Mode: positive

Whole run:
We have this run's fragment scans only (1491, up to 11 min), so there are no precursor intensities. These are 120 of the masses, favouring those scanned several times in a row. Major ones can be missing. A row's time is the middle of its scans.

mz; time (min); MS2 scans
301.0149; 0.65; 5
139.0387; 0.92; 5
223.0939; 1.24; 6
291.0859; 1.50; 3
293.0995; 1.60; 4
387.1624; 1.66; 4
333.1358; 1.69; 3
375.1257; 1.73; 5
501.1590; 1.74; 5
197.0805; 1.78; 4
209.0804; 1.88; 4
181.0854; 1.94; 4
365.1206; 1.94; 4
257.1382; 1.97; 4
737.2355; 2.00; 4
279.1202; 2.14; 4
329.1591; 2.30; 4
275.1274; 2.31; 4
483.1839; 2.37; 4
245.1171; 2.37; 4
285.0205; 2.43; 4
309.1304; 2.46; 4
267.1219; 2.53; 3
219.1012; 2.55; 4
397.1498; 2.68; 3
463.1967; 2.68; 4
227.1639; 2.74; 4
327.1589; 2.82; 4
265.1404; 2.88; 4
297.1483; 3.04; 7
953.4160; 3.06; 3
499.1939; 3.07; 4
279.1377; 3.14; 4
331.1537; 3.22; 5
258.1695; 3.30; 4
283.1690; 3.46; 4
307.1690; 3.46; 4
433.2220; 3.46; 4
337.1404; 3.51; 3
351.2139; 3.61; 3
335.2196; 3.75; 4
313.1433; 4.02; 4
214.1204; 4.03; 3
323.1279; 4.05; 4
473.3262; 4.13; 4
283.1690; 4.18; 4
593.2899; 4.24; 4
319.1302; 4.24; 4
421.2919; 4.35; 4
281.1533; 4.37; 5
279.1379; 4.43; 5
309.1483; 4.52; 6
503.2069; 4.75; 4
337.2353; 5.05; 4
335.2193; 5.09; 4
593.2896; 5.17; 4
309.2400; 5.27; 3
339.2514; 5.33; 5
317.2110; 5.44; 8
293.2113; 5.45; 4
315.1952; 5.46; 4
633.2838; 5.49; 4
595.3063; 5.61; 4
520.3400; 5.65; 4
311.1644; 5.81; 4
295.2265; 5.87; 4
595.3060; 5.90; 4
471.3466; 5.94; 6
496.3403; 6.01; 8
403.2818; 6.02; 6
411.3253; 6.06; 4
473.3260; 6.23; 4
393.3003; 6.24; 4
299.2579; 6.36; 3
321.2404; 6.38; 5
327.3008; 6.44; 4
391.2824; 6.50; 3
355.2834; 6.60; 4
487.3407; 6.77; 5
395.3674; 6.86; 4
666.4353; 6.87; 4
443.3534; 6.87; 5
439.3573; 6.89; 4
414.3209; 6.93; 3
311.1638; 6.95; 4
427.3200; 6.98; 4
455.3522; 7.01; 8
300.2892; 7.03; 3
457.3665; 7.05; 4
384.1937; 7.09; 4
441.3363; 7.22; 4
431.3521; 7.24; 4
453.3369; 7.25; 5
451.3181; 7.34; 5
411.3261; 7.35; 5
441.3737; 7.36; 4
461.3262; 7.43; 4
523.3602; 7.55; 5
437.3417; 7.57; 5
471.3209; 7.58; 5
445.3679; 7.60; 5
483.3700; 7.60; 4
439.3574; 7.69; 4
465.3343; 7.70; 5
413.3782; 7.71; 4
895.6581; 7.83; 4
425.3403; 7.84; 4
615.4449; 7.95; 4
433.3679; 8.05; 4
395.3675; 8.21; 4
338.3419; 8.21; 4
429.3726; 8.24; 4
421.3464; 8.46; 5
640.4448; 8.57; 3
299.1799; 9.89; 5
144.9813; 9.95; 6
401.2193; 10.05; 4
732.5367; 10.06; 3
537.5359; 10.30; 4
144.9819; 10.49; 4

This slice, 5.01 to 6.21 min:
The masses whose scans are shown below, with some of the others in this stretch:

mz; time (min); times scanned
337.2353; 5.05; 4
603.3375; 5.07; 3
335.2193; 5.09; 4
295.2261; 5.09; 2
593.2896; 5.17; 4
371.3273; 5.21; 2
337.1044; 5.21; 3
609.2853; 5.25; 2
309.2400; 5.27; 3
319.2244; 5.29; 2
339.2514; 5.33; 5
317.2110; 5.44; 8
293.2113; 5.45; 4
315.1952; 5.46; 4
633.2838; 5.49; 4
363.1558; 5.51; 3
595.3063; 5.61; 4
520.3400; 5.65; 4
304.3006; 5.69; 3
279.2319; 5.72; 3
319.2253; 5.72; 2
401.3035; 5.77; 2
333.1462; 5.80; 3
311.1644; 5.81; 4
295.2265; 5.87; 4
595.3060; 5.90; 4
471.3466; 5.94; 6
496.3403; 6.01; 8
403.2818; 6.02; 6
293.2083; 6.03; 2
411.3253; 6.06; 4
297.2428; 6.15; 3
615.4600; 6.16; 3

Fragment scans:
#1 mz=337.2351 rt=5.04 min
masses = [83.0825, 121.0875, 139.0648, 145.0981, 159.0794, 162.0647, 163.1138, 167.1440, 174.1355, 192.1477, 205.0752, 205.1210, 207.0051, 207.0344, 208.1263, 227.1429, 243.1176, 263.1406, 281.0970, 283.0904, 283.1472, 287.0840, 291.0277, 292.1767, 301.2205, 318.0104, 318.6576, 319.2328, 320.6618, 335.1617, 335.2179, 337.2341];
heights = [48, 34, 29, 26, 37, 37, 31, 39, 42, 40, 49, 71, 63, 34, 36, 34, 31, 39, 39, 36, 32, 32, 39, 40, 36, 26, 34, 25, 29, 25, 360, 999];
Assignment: The ion is C18H34NaO4+. A better scan would help confirm this.

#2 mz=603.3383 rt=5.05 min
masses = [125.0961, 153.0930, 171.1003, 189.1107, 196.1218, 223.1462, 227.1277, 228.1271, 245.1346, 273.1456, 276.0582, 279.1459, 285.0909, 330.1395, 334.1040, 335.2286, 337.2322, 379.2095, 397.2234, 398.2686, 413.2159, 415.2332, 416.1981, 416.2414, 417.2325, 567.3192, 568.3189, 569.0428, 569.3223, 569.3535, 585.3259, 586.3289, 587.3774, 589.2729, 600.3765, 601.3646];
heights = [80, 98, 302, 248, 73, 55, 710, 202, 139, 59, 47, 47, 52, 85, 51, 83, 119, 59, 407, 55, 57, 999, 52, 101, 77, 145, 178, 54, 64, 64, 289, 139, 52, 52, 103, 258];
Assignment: Ion formula probably C30H51O12+. Another ion of the same compound would help confirm this.
Assigned peaks:
  m/z 125.0961 C8H13O+
  m/z 171.1003 C9H15O3+
  m/z 227.1277 C12H19O4+
  m/z 285.0909 C20H13O2+
  m/z 379.2095 C21H31O6+
  m/z 413.2159 C21H33O8+
  m/z 415.2332 C21H35O8+
  m/z 416.2414 C21H36O8+•
  m/z 417.2325 C17H37O11+
  m/z 585.3259 C30H49O11+

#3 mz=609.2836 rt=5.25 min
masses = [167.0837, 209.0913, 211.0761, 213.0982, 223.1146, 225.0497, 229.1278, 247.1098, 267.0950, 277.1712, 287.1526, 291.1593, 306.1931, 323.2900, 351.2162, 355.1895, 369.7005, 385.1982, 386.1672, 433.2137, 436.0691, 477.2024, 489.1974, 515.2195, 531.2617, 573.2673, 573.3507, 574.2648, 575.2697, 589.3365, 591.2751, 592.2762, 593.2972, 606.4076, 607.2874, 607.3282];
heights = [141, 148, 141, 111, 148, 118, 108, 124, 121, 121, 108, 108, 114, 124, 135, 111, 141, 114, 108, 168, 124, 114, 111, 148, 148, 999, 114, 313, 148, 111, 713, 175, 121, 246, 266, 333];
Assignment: Ion formula probably C38H41O7+.

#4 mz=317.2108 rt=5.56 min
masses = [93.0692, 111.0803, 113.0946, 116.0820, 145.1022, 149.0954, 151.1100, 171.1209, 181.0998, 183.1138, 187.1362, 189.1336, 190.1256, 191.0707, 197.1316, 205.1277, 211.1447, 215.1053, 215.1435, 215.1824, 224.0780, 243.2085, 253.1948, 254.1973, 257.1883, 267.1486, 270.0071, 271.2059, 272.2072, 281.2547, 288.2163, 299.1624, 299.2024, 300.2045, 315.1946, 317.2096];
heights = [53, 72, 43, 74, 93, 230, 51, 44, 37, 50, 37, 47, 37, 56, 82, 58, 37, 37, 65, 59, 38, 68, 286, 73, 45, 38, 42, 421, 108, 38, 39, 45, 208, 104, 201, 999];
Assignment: The ion is C20H29O3+.
Assigned peaks:
  m/z 93.0692 C7H9+
  m/z 111.0803 C7H11O+
  m/z 149.0954 C10H13O+
  m/z 191.0707 C11H11O3+
  m/z 197.1316 C15H17+
  m/z 215.1053 C14H15O2+
  m/z 215.1435 C15H19O+
  m/z 253.1948 C19H25+
  m/z 257.1883 C18H25O+
  m/z 271.2059 C19H27O+
  m/z 317.2096 C20H29O3+ (precursor)

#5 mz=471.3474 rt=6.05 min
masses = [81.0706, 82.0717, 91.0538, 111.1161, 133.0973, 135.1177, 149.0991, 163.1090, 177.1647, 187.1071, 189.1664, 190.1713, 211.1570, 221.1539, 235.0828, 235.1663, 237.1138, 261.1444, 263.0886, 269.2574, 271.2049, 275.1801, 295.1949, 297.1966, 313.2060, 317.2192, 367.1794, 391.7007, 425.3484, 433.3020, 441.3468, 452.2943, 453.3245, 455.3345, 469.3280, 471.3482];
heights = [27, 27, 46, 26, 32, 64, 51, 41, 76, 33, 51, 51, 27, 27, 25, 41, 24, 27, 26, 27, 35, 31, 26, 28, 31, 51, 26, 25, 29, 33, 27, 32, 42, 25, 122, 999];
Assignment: Likely formula C30H46O4 ([M+H]+, ion C30H47O4+).

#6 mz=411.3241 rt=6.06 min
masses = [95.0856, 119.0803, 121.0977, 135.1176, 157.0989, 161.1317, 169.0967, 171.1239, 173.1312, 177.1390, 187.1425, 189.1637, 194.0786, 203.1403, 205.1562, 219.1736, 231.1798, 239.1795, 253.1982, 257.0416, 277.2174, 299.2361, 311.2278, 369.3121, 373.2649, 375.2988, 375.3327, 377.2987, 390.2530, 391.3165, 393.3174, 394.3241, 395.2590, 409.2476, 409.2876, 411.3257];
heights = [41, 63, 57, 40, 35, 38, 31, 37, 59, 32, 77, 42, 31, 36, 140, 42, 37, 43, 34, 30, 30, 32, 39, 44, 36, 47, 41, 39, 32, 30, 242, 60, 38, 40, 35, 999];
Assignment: Ion formula probably C28H43O2+. A better scan would help confirm this.

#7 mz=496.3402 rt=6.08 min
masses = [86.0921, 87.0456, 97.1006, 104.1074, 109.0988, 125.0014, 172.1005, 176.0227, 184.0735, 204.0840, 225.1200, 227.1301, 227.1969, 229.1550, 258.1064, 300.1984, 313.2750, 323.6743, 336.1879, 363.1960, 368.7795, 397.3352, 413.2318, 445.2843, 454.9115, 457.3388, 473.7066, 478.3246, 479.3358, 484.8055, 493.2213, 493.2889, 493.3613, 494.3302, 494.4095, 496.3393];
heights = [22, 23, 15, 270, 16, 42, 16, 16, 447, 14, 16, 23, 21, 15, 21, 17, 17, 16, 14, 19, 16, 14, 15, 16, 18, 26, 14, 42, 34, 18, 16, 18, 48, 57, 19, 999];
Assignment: Lipid: LPC 16:0 (C24H50NO7P, [M+H]+).
Assigned peaks:
  m/z 104.1074 C5H14NO+
  m/z 184.0735 C5H15NO4P+
  m/z 496.3393 C24H51NO7P+ (precursor)

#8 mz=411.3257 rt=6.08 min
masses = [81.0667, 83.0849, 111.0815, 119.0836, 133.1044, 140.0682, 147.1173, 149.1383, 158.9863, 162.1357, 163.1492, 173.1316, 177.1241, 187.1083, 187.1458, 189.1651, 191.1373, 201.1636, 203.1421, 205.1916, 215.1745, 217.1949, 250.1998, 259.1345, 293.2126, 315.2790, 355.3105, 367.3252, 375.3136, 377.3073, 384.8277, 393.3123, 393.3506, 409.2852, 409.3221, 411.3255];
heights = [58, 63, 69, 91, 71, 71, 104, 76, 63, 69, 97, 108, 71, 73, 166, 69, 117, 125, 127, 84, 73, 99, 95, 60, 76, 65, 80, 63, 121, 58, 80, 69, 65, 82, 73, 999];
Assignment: Ion formula probably C28H43O2+.

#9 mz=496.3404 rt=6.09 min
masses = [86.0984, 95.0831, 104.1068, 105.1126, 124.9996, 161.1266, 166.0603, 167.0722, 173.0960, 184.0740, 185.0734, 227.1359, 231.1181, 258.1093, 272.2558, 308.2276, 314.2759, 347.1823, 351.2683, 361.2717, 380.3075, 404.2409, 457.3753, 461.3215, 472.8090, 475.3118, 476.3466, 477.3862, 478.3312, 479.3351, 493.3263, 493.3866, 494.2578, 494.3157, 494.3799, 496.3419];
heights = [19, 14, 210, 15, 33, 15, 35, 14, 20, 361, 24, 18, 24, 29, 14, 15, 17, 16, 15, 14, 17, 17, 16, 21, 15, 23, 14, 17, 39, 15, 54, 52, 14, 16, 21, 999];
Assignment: lysophosphatidylcholine; LPC 16:0; C24H50NO7P; [M+H]+. The spectrum gives chain length, not branching or attachment site.
Assigned peaks:
  m/z 104.1068 C5H14NO+
  m/z 124.9996 C2H6O4P+
  m/z 173.0960 C12H13O+
  m/z 258.1093 C8H21NO6P+
  m/z 496.3419 C24H51NO7P+ (precursor)

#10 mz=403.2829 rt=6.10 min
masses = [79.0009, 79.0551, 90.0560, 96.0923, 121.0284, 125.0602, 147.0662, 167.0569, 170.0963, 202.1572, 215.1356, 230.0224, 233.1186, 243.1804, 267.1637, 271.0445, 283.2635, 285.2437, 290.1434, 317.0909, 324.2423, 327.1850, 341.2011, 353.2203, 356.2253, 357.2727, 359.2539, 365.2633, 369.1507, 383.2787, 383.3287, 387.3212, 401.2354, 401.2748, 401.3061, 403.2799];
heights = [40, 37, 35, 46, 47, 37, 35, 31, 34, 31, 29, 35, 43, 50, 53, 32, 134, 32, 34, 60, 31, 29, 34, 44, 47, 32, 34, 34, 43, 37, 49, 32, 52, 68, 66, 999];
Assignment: Low-mass fragments fit 170.0963 C12H12N+, 147.0662 C7H7N4+, 125.0602 C7H9O2+. No formula scored well. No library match.

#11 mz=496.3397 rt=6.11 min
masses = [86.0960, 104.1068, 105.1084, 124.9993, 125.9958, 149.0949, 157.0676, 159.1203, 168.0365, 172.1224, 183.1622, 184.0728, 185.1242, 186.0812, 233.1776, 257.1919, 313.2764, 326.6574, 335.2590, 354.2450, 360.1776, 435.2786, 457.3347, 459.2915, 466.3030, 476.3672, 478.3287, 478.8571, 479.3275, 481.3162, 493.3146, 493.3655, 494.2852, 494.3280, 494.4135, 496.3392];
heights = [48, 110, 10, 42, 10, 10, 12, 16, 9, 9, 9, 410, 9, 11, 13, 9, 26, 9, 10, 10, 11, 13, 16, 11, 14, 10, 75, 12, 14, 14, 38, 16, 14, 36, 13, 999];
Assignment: lysophosphatidylcholine; LPC 16:0; C24H50NO7P; [M+H]+.
Assigned peaks:
  m/z 86.0960 C5H12N+
  m/z 104.1068 C5H14NO+
  m/z 124.9993 C2H6O4P+
  m/z 184.0728 C5H15NO4P+
  m/z 478.3287 C24H49NO6P+
  m/z 496.3392 C24H51NO7P+ (precursor)

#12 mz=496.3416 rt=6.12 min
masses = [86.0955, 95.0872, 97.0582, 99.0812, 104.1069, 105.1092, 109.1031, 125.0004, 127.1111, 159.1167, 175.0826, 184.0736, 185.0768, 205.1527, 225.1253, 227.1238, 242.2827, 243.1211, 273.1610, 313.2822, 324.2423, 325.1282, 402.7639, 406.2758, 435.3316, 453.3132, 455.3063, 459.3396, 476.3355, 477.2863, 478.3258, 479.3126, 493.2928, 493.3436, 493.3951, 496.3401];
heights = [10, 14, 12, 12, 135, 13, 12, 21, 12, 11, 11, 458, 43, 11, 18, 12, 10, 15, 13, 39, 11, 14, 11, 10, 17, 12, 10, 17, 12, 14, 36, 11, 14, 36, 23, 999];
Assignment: [M+H]+ of LPC 16:0, C24H50NO7P (rule-based lipid annotation).
Assigned peaks:
  m/z 104.1069 C5H14NO+
  m/z 125.0004 C2H6O4P+
  m/z 184.0736 C5H15NO4P+
  m/z 496.3401 C24H51NO7P+ (precursor)

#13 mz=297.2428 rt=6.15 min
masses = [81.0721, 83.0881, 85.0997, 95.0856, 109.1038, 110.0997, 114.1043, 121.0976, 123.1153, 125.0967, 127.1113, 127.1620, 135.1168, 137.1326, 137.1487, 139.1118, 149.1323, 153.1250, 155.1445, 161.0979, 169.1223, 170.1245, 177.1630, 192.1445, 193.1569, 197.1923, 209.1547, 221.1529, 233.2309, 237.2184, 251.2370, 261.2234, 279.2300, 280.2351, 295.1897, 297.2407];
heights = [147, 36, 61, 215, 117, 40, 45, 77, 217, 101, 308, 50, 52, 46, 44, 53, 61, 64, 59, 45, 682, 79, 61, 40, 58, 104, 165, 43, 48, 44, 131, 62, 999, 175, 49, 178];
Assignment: The ion is C18H33O3+. A better scan would help confirm this.

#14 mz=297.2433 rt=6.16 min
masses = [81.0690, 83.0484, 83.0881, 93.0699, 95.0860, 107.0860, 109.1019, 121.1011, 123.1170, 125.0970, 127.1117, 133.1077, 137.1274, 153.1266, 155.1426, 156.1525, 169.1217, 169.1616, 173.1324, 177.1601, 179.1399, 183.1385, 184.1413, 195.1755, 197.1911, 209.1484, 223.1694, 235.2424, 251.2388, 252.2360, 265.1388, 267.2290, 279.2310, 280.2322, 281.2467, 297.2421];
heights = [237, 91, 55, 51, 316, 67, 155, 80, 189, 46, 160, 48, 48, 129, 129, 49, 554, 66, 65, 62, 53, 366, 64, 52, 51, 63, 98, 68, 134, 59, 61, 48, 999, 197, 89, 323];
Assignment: The ion is C18H33O3+.
Assigned peaks:
  m/z 81.0690 C6H9+
  m/z 83.0484 C5H7O+
  m/z 93.0699 C7H9+
  m/z 95.0860 C7H11+
  m/z 107.0860 C8H11+
  m/z 109.1019 C8H13+
  m/z 121.1011 C9H13+
  m/z 123.1170 C9H15+
  m/z 127.1117 C8H15O+
  m/z 153.1266 C10H17O+
  m/z 155.1426 C10H19O+
  m/z 169.1217 C10H17O2+
  m/z 183.1385 C11H19O2+
  m/z 223.1694 C14H23O2+
  m/z 235.2424 C17H31+
  m/z 279.2310 C18H31O2+
  m/z 297.2421 C18H33O3+ (precursor)

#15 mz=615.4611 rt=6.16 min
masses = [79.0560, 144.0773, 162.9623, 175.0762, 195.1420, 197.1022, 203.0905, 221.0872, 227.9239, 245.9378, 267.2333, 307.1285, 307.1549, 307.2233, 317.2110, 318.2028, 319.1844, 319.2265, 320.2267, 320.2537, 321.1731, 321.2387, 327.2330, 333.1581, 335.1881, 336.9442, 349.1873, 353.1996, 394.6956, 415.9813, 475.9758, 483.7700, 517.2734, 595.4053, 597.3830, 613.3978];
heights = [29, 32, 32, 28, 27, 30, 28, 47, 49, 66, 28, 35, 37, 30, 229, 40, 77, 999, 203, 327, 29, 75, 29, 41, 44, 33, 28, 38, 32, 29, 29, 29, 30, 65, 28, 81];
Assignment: Ion formula probably C36H64NaO6+. A better scan would help confirm this.
Assigned peaks:
  m/z 317.2110 C20H29O3+
  m/z 319.2265 C20H31O3+
  m/z 321.2387 C18H34NaO3+

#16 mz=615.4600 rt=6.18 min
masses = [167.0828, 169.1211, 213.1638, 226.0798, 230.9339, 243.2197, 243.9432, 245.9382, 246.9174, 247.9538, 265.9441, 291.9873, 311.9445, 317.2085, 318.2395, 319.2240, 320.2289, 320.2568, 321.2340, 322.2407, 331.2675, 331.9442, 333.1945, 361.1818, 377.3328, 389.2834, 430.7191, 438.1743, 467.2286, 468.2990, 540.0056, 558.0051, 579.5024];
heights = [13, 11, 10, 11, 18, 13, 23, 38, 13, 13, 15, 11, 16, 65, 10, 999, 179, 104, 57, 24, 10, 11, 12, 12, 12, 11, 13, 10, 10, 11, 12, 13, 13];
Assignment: The ion is C36H64NaO6+. A better scan would help confirm this.
Assigned peaks:
  m/z 317.2085 C18H30NaO3+
  m/z 319.2240 C18H32NaO3+

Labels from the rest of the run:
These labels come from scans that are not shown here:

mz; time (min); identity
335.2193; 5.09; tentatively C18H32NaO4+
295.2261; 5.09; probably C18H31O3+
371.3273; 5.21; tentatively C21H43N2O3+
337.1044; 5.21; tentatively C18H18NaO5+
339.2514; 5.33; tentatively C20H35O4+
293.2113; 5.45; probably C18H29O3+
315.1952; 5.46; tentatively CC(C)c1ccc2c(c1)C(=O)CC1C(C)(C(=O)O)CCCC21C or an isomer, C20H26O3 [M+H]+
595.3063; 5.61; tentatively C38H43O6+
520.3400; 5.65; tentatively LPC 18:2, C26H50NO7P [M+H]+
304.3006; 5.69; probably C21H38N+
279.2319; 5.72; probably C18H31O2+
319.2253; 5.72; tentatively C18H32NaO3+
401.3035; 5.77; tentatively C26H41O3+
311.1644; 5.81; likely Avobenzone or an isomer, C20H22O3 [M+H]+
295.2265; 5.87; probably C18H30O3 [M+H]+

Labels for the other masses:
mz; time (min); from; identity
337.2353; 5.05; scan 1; probably C18H34NaO4+
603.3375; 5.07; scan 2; tentatively C30H51O12+
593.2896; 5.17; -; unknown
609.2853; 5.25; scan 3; tentatively C38H41O7+
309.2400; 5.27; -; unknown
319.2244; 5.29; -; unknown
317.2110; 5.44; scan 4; C20H29O3+
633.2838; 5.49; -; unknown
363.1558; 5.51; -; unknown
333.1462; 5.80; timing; probably [M+Na]+ of the molecule that gives 311.1644 (likely Avobenzone or an isomer)
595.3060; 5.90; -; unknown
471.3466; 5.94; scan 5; probably C30H46O4 [M+H]+
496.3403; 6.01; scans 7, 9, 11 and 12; LPC 16:0, C24H50NO7P [M+H]+
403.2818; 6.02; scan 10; unknown
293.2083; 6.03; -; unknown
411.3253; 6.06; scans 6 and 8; tentatively C28H43O2+
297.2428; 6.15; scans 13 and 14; probably C18H33O3+
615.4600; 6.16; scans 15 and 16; tentatively C36H64NaO6+

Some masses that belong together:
- At 5.81 min, 2 masses probably come from one molecule, likely Avobenzone or an isomer (C20H22O3): 311.1644 [M+H]+ and 333.1462 [M+Na]+.